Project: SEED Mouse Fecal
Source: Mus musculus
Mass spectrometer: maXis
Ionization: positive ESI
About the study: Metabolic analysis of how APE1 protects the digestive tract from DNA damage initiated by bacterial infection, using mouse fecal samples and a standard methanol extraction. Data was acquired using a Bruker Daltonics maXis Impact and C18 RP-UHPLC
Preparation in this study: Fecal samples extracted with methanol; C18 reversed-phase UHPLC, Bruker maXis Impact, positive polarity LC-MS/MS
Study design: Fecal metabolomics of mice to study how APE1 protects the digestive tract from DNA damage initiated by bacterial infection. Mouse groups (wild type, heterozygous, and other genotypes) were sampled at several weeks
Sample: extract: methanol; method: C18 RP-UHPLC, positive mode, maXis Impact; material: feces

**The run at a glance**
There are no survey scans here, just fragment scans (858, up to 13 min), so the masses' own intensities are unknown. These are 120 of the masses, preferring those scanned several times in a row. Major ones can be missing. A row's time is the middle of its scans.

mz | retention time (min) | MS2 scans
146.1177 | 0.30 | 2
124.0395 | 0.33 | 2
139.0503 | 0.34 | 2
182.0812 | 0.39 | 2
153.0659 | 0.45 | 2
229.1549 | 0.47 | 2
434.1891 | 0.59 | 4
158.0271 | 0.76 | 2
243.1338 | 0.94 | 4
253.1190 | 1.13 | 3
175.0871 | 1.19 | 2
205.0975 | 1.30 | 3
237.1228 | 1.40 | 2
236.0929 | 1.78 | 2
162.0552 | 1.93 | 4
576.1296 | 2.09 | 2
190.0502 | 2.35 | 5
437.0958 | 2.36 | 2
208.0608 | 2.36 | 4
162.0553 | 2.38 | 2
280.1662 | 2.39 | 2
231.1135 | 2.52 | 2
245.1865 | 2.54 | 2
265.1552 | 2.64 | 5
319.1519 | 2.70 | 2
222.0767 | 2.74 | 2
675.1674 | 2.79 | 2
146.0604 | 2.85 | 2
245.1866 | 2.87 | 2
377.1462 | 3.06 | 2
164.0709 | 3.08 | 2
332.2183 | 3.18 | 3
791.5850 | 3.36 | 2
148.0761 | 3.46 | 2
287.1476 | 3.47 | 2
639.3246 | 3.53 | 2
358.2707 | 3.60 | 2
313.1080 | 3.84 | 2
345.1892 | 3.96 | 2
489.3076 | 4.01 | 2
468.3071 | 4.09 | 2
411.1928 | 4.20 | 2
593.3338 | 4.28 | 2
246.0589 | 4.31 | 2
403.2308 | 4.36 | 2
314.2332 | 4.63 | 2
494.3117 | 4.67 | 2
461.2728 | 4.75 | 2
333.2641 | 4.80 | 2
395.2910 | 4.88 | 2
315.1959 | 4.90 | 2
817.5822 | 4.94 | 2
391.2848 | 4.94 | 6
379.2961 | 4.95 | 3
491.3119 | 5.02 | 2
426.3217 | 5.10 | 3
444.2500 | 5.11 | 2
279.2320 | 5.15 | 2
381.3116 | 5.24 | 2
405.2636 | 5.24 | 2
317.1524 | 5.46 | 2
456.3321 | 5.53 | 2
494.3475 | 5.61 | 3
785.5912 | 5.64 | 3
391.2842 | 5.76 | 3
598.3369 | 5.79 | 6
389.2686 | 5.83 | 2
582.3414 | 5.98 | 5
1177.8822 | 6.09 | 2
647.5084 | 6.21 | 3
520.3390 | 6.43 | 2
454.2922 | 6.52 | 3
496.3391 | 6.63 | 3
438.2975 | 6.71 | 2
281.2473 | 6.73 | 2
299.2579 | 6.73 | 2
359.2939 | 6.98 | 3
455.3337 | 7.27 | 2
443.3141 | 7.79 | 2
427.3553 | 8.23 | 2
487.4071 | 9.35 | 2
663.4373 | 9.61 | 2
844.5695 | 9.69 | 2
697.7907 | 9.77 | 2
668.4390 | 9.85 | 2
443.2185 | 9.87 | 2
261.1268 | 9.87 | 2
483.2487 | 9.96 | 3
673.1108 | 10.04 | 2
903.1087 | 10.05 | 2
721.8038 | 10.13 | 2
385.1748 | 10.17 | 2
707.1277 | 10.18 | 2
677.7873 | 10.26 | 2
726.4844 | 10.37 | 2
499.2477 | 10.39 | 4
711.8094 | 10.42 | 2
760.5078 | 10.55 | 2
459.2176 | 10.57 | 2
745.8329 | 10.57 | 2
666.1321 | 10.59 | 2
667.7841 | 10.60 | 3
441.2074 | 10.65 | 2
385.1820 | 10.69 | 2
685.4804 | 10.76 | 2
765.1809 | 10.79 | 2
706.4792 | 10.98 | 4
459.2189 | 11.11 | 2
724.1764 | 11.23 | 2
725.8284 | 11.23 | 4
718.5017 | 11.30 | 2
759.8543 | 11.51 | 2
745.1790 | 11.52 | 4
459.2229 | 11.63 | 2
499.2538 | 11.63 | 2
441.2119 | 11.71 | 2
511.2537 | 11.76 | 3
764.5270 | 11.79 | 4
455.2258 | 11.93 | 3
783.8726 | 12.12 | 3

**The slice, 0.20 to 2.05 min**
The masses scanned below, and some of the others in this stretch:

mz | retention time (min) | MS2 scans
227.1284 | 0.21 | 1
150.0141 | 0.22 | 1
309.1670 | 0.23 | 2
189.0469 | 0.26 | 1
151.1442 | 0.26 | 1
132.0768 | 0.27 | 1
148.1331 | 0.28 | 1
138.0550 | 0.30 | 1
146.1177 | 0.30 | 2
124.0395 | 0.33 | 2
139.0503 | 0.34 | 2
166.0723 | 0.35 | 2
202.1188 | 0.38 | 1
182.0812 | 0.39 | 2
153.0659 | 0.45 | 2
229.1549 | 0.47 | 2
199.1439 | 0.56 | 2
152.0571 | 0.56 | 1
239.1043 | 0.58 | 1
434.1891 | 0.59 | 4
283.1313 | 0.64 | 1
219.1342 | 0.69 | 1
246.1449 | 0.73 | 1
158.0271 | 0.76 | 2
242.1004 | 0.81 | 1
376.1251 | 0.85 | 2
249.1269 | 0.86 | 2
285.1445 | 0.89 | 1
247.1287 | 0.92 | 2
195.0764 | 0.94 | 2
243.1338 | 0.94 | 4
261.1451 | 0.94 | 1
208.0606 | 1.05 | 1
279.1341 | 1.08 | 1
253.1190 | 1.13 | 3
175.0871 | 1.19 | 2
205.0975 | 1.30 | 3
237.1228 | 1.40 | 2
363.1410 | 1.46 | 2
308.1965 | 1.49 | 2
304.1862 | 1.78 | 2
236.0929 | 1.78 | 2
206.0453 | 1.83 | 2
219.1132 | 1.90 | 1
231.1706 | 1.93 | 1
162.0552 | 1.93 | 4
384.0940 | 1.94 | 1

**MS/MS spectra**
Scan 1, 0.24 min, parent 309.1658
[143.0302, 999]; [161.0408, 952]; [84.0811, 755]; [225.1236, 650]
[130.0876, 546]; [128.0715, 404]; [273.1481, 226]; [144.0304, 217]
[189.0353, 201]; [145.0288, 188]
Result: [M+H]+ of C12H24N2O7, probably fructosyl-lysine, NC(CCCCNCC(=O)C(O)C(O)C(O)CO)C(=O)O. This scan alone may not settle the call. Confidence 0.76.
Annotated peaks:
84.0811 C5H10N+
128.0715 C6H10NO2+
144.0304 C5H6NO4+
145.0288 C9H5O2+
225.1236 C11H17N2O3+
Possible structures for C12H24N2O7 [M+H]+ (probability):
0.76 fructosyl-lysine, NC(CCCCNCC(=O)C(O)C(O)C(O)CO)C(=O)O
0.24 not listed

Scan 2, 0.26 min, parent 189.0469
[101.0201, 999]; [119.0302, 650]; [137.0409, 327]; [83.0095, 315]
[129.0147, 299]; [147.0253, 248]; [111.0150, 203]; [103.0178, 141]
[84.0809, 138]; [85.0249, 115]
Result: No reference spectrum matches. No formula scored well.

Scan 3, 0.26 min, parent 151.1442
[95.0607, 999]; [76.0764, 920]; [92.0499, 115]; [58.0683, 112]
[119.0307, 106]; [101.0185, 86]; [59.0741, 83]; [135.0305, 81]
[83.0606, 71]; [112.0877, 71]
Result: Best ion formula, uncertain: C6H19N2O2+. This scan alone may not settle the call. Some main peaks are unassigned, so the spectrum may be mixed.

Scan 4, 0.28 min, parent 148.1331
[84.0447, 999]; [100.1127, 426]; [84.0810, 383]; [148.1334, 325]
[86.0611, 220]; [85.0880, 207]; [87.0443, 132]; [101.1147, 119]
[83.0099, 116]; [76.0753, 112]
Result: Best ion formula, uncertain: C7H18NO2+.

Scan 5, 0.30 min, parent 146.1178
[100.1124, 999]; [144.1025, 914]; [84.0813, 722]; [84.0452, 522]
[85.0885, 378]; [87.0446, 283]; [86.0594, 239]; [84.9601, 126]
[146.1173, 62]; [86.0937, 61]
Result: The ion is C7H16NO2+. Confidence 1.00. Class: Carboxylic acids and derivatives.
Annotated peaks:
84.0452 C4H6NO+
84.0813 C5H10N+ (C2H6O2 lost)
86.0594 C4H8NO+ (C3H8O lost)
87.0446 C4H7O2+ (C3H9N lost)
100.1124 C6H14N+ (CH2O2 lost)
146.1173 C7H16NO2+ (precursor)

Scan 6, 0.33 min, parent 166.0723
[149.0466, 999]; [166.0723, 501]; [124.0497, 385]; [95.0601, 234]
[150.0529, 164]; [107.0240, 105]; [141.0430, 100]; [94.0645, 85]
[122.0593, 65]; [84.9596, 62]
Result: C6H8N5O+; most likely C6H7N5O as [M+H]+. No structure assigned. Confidence 0.96.
Annotated peaks:
95.0601 C5H7N2+ (CHN3O lost)
107.0240 C5H3N2O+ (CH5N3 lost)
124.0497 C5H6N3O+ (CH2N2 lost)
149.0466 C6H5N4O+ (NH3 lost)
166.0723 C6H8N5O+ (precursor)
Possible structures for C6H7N5O [M+H]+ (probability):
0.37 7-MeG, Cn1cnc2nc(N)nc(O)c21
0.05 9-Methylguanine, Cn1cnc2c(O)nc(N)nc21
0.58 not listed

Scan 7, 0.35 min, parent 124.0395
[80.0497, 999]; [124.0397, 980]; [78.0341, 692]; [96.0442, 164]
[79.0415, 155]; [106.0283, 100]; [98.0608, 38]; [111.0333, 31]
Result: [M+H]+ of C6H5NO2, probably nicotinic acid, O=C(O)c1cccnc1. Confidence 0.89. Class: Pyridines and derivatives.
Annotated peaks:
78.0341 C5H4N+ (CH2O2 lost)
79.0415 C5H5N+•
80.0497 C5H6N+ (CO2 lost)
96.0442 C5H6NO+ (CO lost)
106.0283 C6H4NO+ (H2O lost)
124.0397 C6H6NO2+ (precursor)
Possible structures for C6H5NO2 [M+H]+ (probability):
0.89 nicotinic acid, O=C(O)c1cccnc1
0.11 not listed

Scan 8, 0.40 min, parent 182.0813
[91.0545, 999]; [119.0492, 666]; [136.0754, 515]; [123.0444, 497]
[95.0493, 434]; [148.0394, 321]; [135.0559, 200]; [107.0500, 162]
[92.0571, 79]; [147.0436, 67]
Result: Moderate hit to Tyrosine, O=C(O)C(N)Cc1ccc(O)cc1; C9H11NO3 as [M+H]+. The formula is firmer than the structure.
Annotated peaks:
91.0545 C7H7+ (C2H5NO3 lost)
95.0493 C6H7O+ (C3H5NO2 lost)
107.0500 C7H7O+ (C2H5NO2 lost)
119.0492 C8H7O+ (CH5NO2 lost)
136.0754 C8H10NO+ (CH2O2 lost)
147.0436 C9H7O2+ (H2O + NH3 lost)

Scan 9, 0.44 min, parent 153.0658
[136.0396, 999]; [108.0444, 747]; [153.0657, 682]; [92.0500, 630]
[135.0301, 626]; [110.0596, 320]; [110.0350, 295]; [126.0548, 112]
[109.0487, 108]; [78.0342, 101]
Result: Best structure, with high confidence: N1-Methyl-2-pyridone-5-carboxamide, Cn1cc(C(N)=O)ccc1=O (C7H8N2O2, [M+H]+). Confidence 0.93.
Annotated peaks:
78.0342 C5H4N+ (C2H5NO2 lost)
92.0500 C6H6N+ (CH3NO2 lost)
108.0444 C6H6NO+ (CH3NO lost)
110.0596 C6H8NO+ (HNCO lost)
126.0548 C6H8NO2+ (HCN lost)
136.0396 C7H6NO2+ (NH3 lost)
153.0657 C7H9N2O2+ (precursor)
Possible structures for C7H8N2O2 [M+H]+ (probability):
0.93 N1-Methyl-2-pyridone-5-carboxamide, Cn1cc(C(N)=O)ccc1=O
0.07 not listed

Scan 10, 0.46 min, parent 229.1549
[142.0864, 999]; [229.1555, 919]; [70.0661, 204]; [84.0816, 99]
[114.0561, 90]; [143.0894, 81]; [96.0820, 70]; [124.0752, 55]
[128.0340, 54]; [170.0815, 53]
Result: Tentatively Tmap, CC(C(=O)N1CCCC1C(=O)[O-])[N+](C)(C)C (C11H21N2O3, [M]+). Confidence 0.63.
Annotated peaks:
70.0661 C4H8N+
84.0816 C5H10N+
96.0820 C6H10N+
114.0561 C5H8NO2+
124.0752 C7H10NO+
128.0340 C5H6NO3+
142.0864 C7H12NO2+ (C4H9NO lost)
170.0815 C8H12NO3+ (C3H9N lost)
229.1555 C11H21N2O3+ (precursor)
Possible structures (probability):
0.63 Tmap, CC(C(=O)N1CCCC1C(=O)[O-])[N+](C)(C)C as [M]+
0.03 C[N+](C)(C)CCC(=O)N1CCCC1C(=O)O as [M]+ (in silico)
0.34 not listed

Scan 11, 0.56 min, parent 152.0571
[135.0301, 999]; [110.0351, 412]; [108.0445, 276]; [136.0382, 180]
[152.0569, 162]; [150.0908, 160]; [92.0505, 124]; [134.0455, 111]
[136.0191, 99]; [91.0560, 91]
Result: The ion is C5H6N5O+. This scan alone may not settle the call. Confidence 0.98.
Annotated peaks:
110.0351 C4H4N3O+ (CH2N2 lost)
134.0455 C5H4N5+ (H2O lost)
135.0301 C5H3N4O+ (NH3 lost)
136.0382 C5H4N4O+•
152.0569 C5H6N5O+ (precursor)

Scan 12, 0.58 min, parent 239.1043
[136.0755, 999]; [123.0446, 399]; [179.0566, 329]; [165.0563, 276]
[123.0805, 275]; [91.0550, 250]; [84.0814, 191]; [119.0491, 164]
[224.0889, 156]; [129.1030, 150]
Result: Tentative: Gly-Tyr (C11H14N2O4, [M+H]+), NCC(=O)NC(Cc1ccc(O)cc1)C(=O)O, or a close isomer.
Annotated peaks:
84.0814 C5H10N+
91.0550 C7H7+
119.0491 C8H7O+
136.0755 C8H10NO+
179.0566 C9H9NO3+•

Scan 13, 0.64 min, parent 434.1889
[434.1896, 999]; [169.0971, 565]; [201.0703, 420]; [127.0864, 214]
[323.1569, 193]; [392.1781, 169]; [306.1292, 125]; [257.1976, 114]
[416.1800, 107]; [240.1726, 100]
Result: C17H32N5O4S2+; most likely C17H31N5O4S2 as [M+H]+. No structure assigned. Confidence 0.85.
Annotated peaks:
127.0864 C6H11N2O+
169.0971 C8H13N2O2+
257.1976 C12H25N4O2+
323.1569 C12H27N4O2S2+
392.1781 C15H30N5O3S2+ (C2H2O lost)
416.1800 C17H30N5O3S2+ (H2O lost)
434.1896 C17H32N5O4S2+ (precursor)

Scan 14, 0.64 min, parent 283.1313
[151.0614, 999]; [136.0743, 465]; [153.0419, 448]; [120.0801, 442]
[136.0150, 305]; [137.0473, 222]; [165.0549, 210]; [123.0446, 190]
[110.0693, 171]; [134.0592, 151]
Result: Best ion formula, uncertain: C13H19N2O5+. This scan alone may not settle the call. Confidence 0.73.
Annotated peaks:
120.0801 C8H10N+
134.0592 C8H8NO+
136.0150 C7H4O3+•
137.0473 C7H7NO2+•
153.0419 C7H7NO3+•
165.0549 C9H9O3+
Possible structures for C13H18N2O5 [M+H]+ (probability):
0.30 Thr-Tyr, CC(O)C(N)C(=O)NC(Cc1ccc(O)cc1)C(=O)O
0.70 not listed

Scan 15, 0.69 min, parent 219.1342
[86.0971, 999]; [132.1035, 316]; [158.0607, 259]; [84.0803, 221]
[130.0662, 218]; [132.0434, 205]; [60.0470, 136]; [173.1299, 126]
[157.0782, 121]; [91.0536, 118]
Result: C9H19N2O4+; most likely C9H18N2O4 as [M+H]+. No structure assigned. Confidence 0.95.
Annotated peaks:
84.0803 C5H10N+
86.0971 C5H12N+
91.0536 C7H7+
130.0662 C9H8N+
173.1299 C8H17N2O2+ (CH2O2 lost)
Possible structures for C9H18N2O4 [M+H]+ (probability):
0.18 Serylleucine, CC(C)CC(NC(=O)C(N)CO)C(=O)O
0.06 Ser-Ile, CCC(C)C(NC(=O)C(N)CO)C(=O)O
0.03 Leu-Ser, CC(C)CC(N)C(=O)NC(CO)C(=O)O
0.73 not listed

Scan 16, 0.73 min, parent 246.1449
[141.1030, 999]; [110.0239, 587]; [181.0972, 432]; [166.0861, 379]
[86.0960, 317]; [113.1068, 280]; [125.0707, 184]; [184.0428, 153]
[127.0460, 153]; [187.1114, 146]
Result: Best ion formula, uncertain: C10H20N3O4+. Confidence 0.54.
Annotated peaks:
86.0960 C5H12N+
110.0239 C5H4NO2+
113.1068 C6H13N2+
125.0707 C6H9N2O+
141.1030 C7H13N2O+
166.0861 C9H12NO2+
181.0972 C9H13N2O2+
Possible structures for C10H19N3O4 [M+H]+ (probability):
0.23 Asn-Leu, CC(C)CC(NC(=O)C(N)CC(N)=O)C(=O)O
0.09 Asparaginyl-Isoleucine, CCC(C)C(NC(=O)C(N)CC(N)=O)C(=O)O
0.68 not listed

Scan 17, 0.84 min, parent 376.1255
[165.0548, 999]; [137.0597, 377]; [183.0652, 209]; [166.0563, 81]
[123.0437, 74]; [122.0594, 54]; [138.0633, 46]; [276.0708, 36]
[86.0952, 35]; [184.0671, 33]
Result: C15H22NO10+; most likely C15H18O10 as [M+NH4]+. No structure assigned. Confidence 0.97. Class: Organooxygen compounds.
Annotated peaks:
137.0597 C8H9O2+
165.0548 C9H9O3+
183.0652 C9H11O4+
Possible structures for C15H18O10 [M+NH4]+ (probability):
0.10 O=C(CCc1cc(O)cc(O)c1)OC1OC(C(=O)O)C(O)C(O)C1O (in silico)
0.90 not listed

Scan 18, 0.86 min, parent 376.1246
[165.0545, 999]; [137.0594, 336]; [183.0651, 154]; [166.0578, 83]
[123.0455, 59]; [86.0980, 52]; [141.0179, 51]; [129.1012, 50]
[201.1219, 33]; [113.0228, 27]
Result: C15H22NO10+; most likely C15H18O10 as [M+NH4]+. No structure assigned. Confidence 0.98.
Annotated peaks:
137.0594 C8H9O2+
141.0179 C6H5O4+
165.0545 C9H9O3+
183.0651 C9H11O4+
Possible structures for C15H18O10 [M+NH4]+ (probability):
0.10 O=C(CCc1cc(O)cc(O)c1)OC1OC(C(=O)O)C(O)C(O)C1O (in silico)
0.90 not listed

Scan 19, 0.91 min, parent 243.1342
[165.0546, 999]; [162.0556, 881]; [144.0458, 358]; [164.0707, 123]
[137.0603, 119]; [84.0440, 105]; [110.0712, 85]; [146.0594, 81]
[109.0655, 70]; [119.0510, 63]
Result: The ion is C11H19N2O4+. Confidence 0.98.
Annotated peaks:
84.0440 C4H6NO+
109.0655 C7H9O+
137.0603 C8H9O2+
146.0594 C9H8NO+
162.0556 C9H8NO2+
164.0707 C9H10NO2+
165.0546 C9H9O3+

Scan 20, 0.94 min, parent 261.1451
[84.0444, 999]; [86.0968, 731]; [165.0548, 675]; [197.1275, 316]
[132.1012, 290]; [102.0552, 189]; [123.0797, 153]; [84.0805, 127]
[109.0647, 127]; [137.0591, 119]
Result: C11H21N2O5+; most likely C11H20N2O5 as [M+H]+. No structure assigned. Confidence 0.98.
Annotated peaks:
84.0444 C4H6NO+
84.0805 C5H10N+
86.0968 C5H12N+
102.0552 C4H8NO2+
109.0647 C7H9O+
123.0797 C8H11O+
132.1012 C6H14NO2+
137.0591 C8H9O2+
165.0548 C9H9O3+
197.1275 C10H17N2O2+ (CH2O2 + H2O lost)
Possible structures for C11H20N2O5 [M+H]+ (probability):
0.27 Glu-Leu, CC(C)CC(NC(=O)C(N)CCC(=O)O)C(=O)O
0.73 not listed

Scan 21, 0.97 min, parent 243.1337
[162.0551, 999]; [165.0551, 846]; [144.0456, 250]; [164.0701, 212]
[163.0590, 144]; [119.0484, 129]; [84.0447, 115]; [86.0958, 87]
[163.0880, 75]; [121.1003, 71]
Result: The ion is C11H19N2O4+. Confidence 0.98.
Annotated peaks:
84.0447 C4H6NO+
86.0958 C5H12N+
119.0484 C8H7O+
121.1003 C9H13+
144.0456 C9H6NO+
162.0551 C9H8NO2+
164.0701 C9H10NO2+
165.0551 C9H9O3+

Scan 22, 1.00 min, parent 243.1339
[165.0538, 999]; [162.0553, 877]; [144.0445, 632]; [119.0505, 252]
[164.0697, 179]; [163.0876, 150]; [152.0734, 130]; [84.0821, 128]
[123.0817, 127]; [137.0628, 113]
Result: The ion is C11H19N2O4+. Confidence 0.98.
Annotated peaks:
123.0817 C8H11O+
144.0445 C9H6NO+
162.0553 C9H8NO2+
163.0876 C9H11N2O+
164.0697 C9H10NO2+
165.0538 C9H9O3+

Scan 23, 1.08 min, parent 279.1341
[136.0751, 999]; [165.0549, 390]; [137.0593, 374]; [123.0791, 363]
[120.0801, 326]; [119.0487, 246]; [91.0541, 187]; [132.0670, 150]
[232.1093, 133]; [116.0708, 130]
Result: C14H19N2O4+; most likely C14H18N2O4 as [M+H]+. No structure assigned. Confidence 0.95.
Annotated peaks:
91.0541 C7H7+
116.0708 C5H10NO2+
119.0487 C8H7O+
120.0801 C8H10N+
136.0751 C8H10NO+
137.0593 C8H9O2+
165.0549 C9H9O3+
Possible structures for C14H18N2O4 [M+H]+ (probability):
0.08 NC(Cc1ccccc1)C(=O)N1CC(O)CC1C(=O)O
0.05 prolyltyrosine, O=C(O)C(Cc1ccc(O)cc1)NC(=O)C1CCCN1
0.87 not listed

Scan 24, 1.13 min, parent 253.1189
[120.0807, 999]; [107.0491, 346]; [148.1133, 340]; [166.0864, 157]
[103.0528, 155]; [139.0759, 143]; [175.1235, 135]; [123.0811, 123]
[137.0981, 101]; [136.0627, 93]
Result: C12H17N2O4+; most likely C12H16N2O4 as [M+H]+. No structure assigned. Confidence 0.92.
Annotated peaks:
107.0491 C7H7O+
120.0807 C8H10N+
123.0811 C8H11O+
139.0759 C8H11O2+
148.1133 C10H14N+
166.0864 C9H12NO2+ (C3H5NO2 lost)
175.1235 C11H15N2+ (CH2O4 lost)
Possible structures for C12H16N2O4 [M+H]+ (probability):
0.10 Ser-phe, NC(CO)C(=O)NC(Cc1ccccc1)C(=O)O
0.90 not listed

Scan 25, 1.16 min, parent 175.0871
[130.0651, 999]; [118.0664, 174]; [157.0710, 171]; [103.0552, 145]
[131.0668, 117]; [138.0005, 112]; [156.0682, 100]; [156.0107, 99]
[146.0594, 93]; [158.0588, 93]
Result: C10H11N2O+; most likely C10H10N2O as [M+H]+. No structure assigned. Confidence 0.96.
Annotated peaks:
103.0552 C8H7+ (C2H4N2O lost)
118.0664 C8H8N+ (C2H3NO lost)
130.0651 C9H8N+ (CH3NO lost)
146.0594 C9H8NO+ (CH3N lost)
156.0682 C10H8N2+•
Possible structures for C10H10N2O [M+H]+ (probability):
0.16 2-amino-1-(1H-indol-3-yl)ethanone, NCC(=O)c1c[nH]c2ccccc12
0.84 not listed

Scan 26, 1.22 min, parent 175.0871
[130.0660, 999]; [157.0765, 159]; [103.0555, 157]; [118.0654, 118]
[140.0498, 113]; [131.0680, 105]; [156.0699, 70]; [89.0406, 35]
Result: C10H11N2O+; most likely C10H10N2O as [M+H]+. No structure assigned. Confidence 0.99.
Annotated peaks:
118.0654 C8H8N+ (C2H3NO lost)
130.0660 C9H8N+ (CH3NO lost)
140.0498 C10H6N+ (H2O + NH3 lost)
157.0765 C10H9N2+ (H2O lost)
Possible structures for C10H10N2O [M+H]+ (probability):
0.17 2-amino-1-(1H-indol-3-yl)ethanone, NCC(=O)c1c[nH]c2ccccc12
0.83 not listed

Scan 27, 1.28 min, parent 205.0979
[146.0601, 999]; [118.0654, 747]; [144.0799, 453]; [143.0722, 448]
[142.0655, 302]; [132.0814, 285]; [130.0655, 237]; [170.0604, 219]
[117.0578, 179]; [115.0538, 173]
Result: Level 2: Tryptophan | C11H12N2O2 | [M+H]+ | NC(Cc1c[nH]c2ccccc12)C(=O)O A positional isomer or stereoisomer could give the same spectrum.
Annotated peaks:
115.0538 C9H7+ (C2H6N2O2 lost)
117.0578 C8H7N+•
118.0654 C8H8N+ (*c1c[nH]c2ccccc12)
130.0655 C9H8N+ indolylmethyl (quinolinium)
132.0814 C9H10N+ (*Cc1c[nH]c2ccccc12)
142.0655 C10H8N+ (CH5NO2 lost)
143.0722 C10H9N+•
144.0799 C10H10N+ (CH3NO2 lost)
146.0601 C9H8NO+ (C2H5NO lost)
170.0604 C11H8NO+ (H2O + NH3 lost)

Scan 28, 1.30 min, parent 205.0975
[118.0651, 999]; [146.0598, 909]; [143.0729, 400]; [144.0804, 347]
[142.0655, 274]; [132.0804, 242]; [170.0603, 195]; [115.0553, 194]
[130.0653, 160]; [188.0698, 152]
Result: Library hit: Tryptophan; C11H12N2O2; [M+H]+; c1ccc2c(CC(N)C(=O)O)c[nH]c2c1. No standard was run, so an isomer is possible.
Annotated peaks:
115.0553 C9H7+ (C2H6N2O2 lost)
118.0651 C8H8N+ (*c1c[nH]c2ccccc12)
130.0653 C9H8N+ indolylmethyl (quinolinium)
132.0804 C9H10N+ (*Cc1c[nH]c2ccccc12)
142.0655 C10H8N+ (CH5NO2 lost)
143.0729 C10H9N+•
144.0804 C10H10N+ (CH3NO2 lost)
146.0598 C9H8NO+ (C2H5NO lost)
170.0603 C11H8NO+ (H2O + NH3 lost)
188.0698 C11H10NO2+ (NH3 lost)

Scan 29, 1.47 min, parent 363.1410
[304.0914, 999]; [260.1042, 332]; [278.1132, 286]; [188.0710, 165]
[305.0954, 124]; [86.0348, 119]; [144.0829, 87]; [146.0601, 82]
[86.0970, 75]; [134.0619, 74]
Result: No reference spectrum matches. No formula scored well. Fragments with one fitting formula: 86.0970 C5H12N+.

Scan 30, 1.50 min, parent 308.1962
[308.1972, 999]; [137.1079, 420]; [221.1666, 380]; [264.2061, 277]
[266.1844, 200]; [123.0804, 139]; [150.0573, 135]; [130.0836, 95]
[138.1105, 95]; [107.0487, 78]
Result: C16H26N3O3+; most likely C16H25N3O3 as [M+H]+. No structure assigned. This scan alone may not settle the call. Confidence 0.78.
Annotated peaks:
107.0487 C7H7O+
123.0804 C8H11O+
137.1079 C8H13N2+
221.1666 C13H21N2O+ (C3H5NO2 lost)
264.2061 C15H26N3O+ (CO2 lost)
308.1972 C16H26N3O3+ (precursor)

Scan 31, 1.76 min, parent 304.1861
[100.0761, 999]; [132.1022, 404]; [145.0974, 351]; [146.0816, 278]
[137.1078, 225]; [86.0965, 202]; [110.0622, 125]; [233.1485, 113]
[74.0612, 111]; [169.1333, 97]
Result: C13H26N3O5+; most likely C13H25N3O5 as [M+H]+. No structure assigned. Confidence 0.76.
Annotated peaks:
74.0612 C3H8NO+
86.0965 C5H12N+
100.0761 C5H10NO+
132.1022 C6H14NO2+
137.1078 C8H13N2+
145.0974 C6H13N2O2+
146.0816 C6H12NO3+
169.1333 C9H17N2O+
233.1485 C10H21N2O4+ (C3H5NO lost)

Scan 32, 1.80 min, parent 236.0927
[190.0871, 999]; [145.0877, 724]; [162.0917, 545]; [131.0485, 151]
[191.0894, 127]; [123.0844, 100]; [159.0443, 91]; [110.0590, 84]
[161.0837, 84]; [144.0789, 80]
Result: Best ion formula, uncertain: C12H14NO4+. Confidence 0.78.
Annotated peaks:
110.0590 C6H8NO+
131.0485 C9H7O+
145.0877 C10H11N+•
159.0443 C10H7O2+ (C2H7NO2 lost)
162.0917 C10H12NO+ (C2H2O3 lost)
190.0871 C11H12NO2+ (CH2O2 lost)

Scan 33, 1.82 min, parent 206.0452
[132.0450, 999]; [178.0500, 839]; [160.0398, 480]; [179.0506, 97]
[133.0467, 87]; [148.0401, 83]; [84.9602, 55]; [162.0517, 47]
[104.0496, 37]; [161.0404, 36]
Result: Putatively xanthurenic acid (C10H7NO4, [M+H]+): O=C(O)c1cc(O)c2cccc(O)c2n1 No standard was run, so an isomer is possible.
Annotated peaks:
104.0496 C7H6N+
132.0450 C8H6NO+ (C2H2O3 lost)
160.0398 C9H6NO2+ (CH2O2 lost)
178.0500 C9H8NO3+ (CO lost)

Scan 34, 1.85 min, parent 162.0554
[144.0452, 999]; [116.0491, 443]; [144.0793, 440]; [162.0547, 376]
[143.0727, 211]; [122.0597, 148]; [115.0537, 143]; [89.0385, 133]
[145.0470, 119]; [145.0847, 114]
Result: C9H8NO2+; most likely C9H7NO2 as [M+H]+. No structure assigned. Confidence 0.97.
Annotated peaks:
89.0385 C7H5+ (C2H3NO2 lost)
116.0491 C8H6N+ (CH2O2 lost)
144.0452 C9H6NO+ (H2O lost)
162.0547 C9H8NO2+ (precursor)
Possible structures for C9H7NO2 [M+H]+ (probability):
0.08 2,8-Quinolinediol, O=c1ccc2cccc(O)c2[nH]1
0.08 quinoline-2,6-diol, Oc1ccc2nc(O)ccc2c1
0.06 2,4-Quinolinediol, Oc1cc(O)c2ccccc2n1
0.05 1,5-isoquinolinediol, O=c1[nH]ccc2c(O)cccc12
0.04 7-hydroxy-1H-quinolin-2-one, O=c1ccc2ccc(O)cc2[nH]1
0.69 not listed

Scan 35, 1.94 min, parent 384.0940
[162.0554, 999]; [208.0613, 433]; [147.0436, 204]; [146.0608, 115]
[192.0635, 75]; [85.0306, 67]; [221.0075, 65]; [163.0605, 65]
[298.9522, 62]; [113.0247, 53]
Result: C16H18NO10+; most likely C16H17NO10 as [M+H]+. No structure assigned. Confidence 0.93.
Annotated peaks:
146.0608 C9H8NO+
147.0436 C9H7O2+
162.0554 C9H8NO2+
208.0613 C10H10NO4+

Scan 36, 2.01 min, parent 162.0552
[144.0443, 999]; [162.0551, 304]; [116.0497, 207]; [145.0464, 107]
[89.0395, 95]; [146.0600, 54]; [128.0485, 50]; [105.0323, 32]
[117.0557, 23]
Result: C9H8NO2+; most likely C9H7NO2 as [M+H]+. No structure assigned. Confidence 0.99.
Annotated peaks:
89.0395 C7H5+ (C2H3NO2 lost)
116.0497 C8H6N+ (CH2O2 lost)
144.0443 C9H6NO+ (H2O lost)
162.0551 C9H8NO2+ (precursor)
Possible structures for C9H7NO2 [M+H]+ (probability):
0.14 2,4-Quinolinediol, Oc1cc(O)c2ccccc2n1
0.06 2,8-Quinolinediol, O=c1ccc2cccc(O)c2[nH]1
0.04 quinoline-2,6-diol, Oc1ccc2nc(O)ccc2c1
0.04 7-hydroxy-1H-quinolin-2-one, O=c1ccc2ccc(O)cc2[nH]1
0.72 not listed

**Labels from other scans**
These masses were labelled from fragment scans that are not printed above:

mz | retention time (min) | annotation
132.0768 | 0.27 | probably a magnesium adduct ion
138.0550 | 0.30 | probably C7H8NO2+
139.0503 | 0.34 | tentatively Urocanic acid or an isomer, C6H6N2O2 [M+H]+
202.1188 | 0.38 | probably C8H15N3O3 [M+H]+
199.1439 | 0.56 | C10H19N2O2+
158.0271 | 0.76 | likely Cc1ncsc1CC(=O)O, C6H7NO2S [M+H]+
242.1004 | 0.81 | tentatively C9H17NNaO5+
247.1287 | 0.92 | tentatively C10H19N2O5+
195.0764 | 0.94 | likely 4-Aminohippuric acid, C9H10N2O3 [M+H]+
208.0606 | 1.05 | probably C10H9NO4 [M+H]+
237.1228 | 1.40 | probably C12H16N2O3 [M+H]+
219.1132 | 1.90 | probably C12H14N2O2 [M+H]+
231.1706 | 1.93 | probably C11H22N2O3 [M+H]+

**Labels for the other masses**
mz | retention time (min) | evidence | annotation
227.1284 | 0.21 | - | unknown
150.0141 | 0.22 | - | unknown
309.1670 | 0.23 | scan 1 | likely fructosyl-lysine, C12H24N2O7 [M+H]+
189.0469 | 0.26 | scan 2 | unknown
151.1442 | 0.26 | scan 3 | tentatively C6H19N2O2+ (the spectrum may be mixed)
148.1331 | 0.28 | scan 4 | tentatively C7H18NO2+
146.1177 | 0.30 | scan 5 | C7H16NO2+
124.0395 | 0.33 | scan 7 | likely nicotinic acid, C6H5NO2 [M+H]+
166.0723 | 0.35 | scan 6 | probably C6H7N5O [M+H]+
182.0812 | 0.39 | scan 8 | tentatively Tyrosine or an isomer, C9H11NO3 [M+H]+
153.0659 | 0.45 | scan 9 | N1-Methyl-2-pyridone-5-carboxamide, C7H8N2O2 [M+H]+
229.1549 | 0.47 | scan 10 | tentatively Tmap, C11H21N2O3 [M]+
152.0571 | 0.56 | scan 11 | probably C5H6N5O+
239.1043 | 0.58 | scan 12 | tentatively Gly-Tyr or an isomer, C11H14N2O4 [M+H]+
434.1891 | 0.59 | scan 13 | probably C17H31N5O4S2 [M+H]+
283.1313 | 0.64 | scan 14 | tentatively C13H19N2O5+
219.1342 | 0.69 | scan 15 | probably C9H18N2O4 [M+H]+
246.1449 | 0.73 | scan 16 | tentatively C10H20N3O4+
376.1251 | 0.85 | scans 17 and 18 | probably C15H18O10 [M+NH4]+
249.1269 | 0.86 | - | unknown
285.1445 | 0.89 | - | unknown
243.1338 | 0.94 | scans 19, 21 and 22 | C11H19N2O4+
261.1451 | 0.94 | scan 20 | probably C11H20N2O5 [M+H]+
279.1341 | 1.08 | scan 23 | probably C14H18N2O4 [M+H]+
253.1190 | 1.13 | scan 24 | probably C12H16N2O4 [M+H]+
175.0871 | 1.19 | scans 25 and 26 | probably C10H10N2O [M+H]+
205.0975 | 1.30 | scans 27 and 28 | putatively Tryptophan, C11H12N2O2 [M+H]+
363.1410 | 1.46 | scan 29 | unknown
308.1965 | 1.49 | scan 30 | probably C16H25N3O3 [M+H]+
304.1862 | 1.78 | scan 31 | probably C13H25N3O5 [M+H]+
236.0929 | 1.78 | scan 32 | tentatively C12H14NO4+
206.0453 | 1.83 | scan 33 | putatively xanthurenic acid, C10H7NO4 [M+H]+
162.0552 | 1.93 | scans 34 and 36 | probably C9H7NO2 [M+H]+
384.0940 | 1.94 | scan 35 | probably C16H17NO10 [M+H]+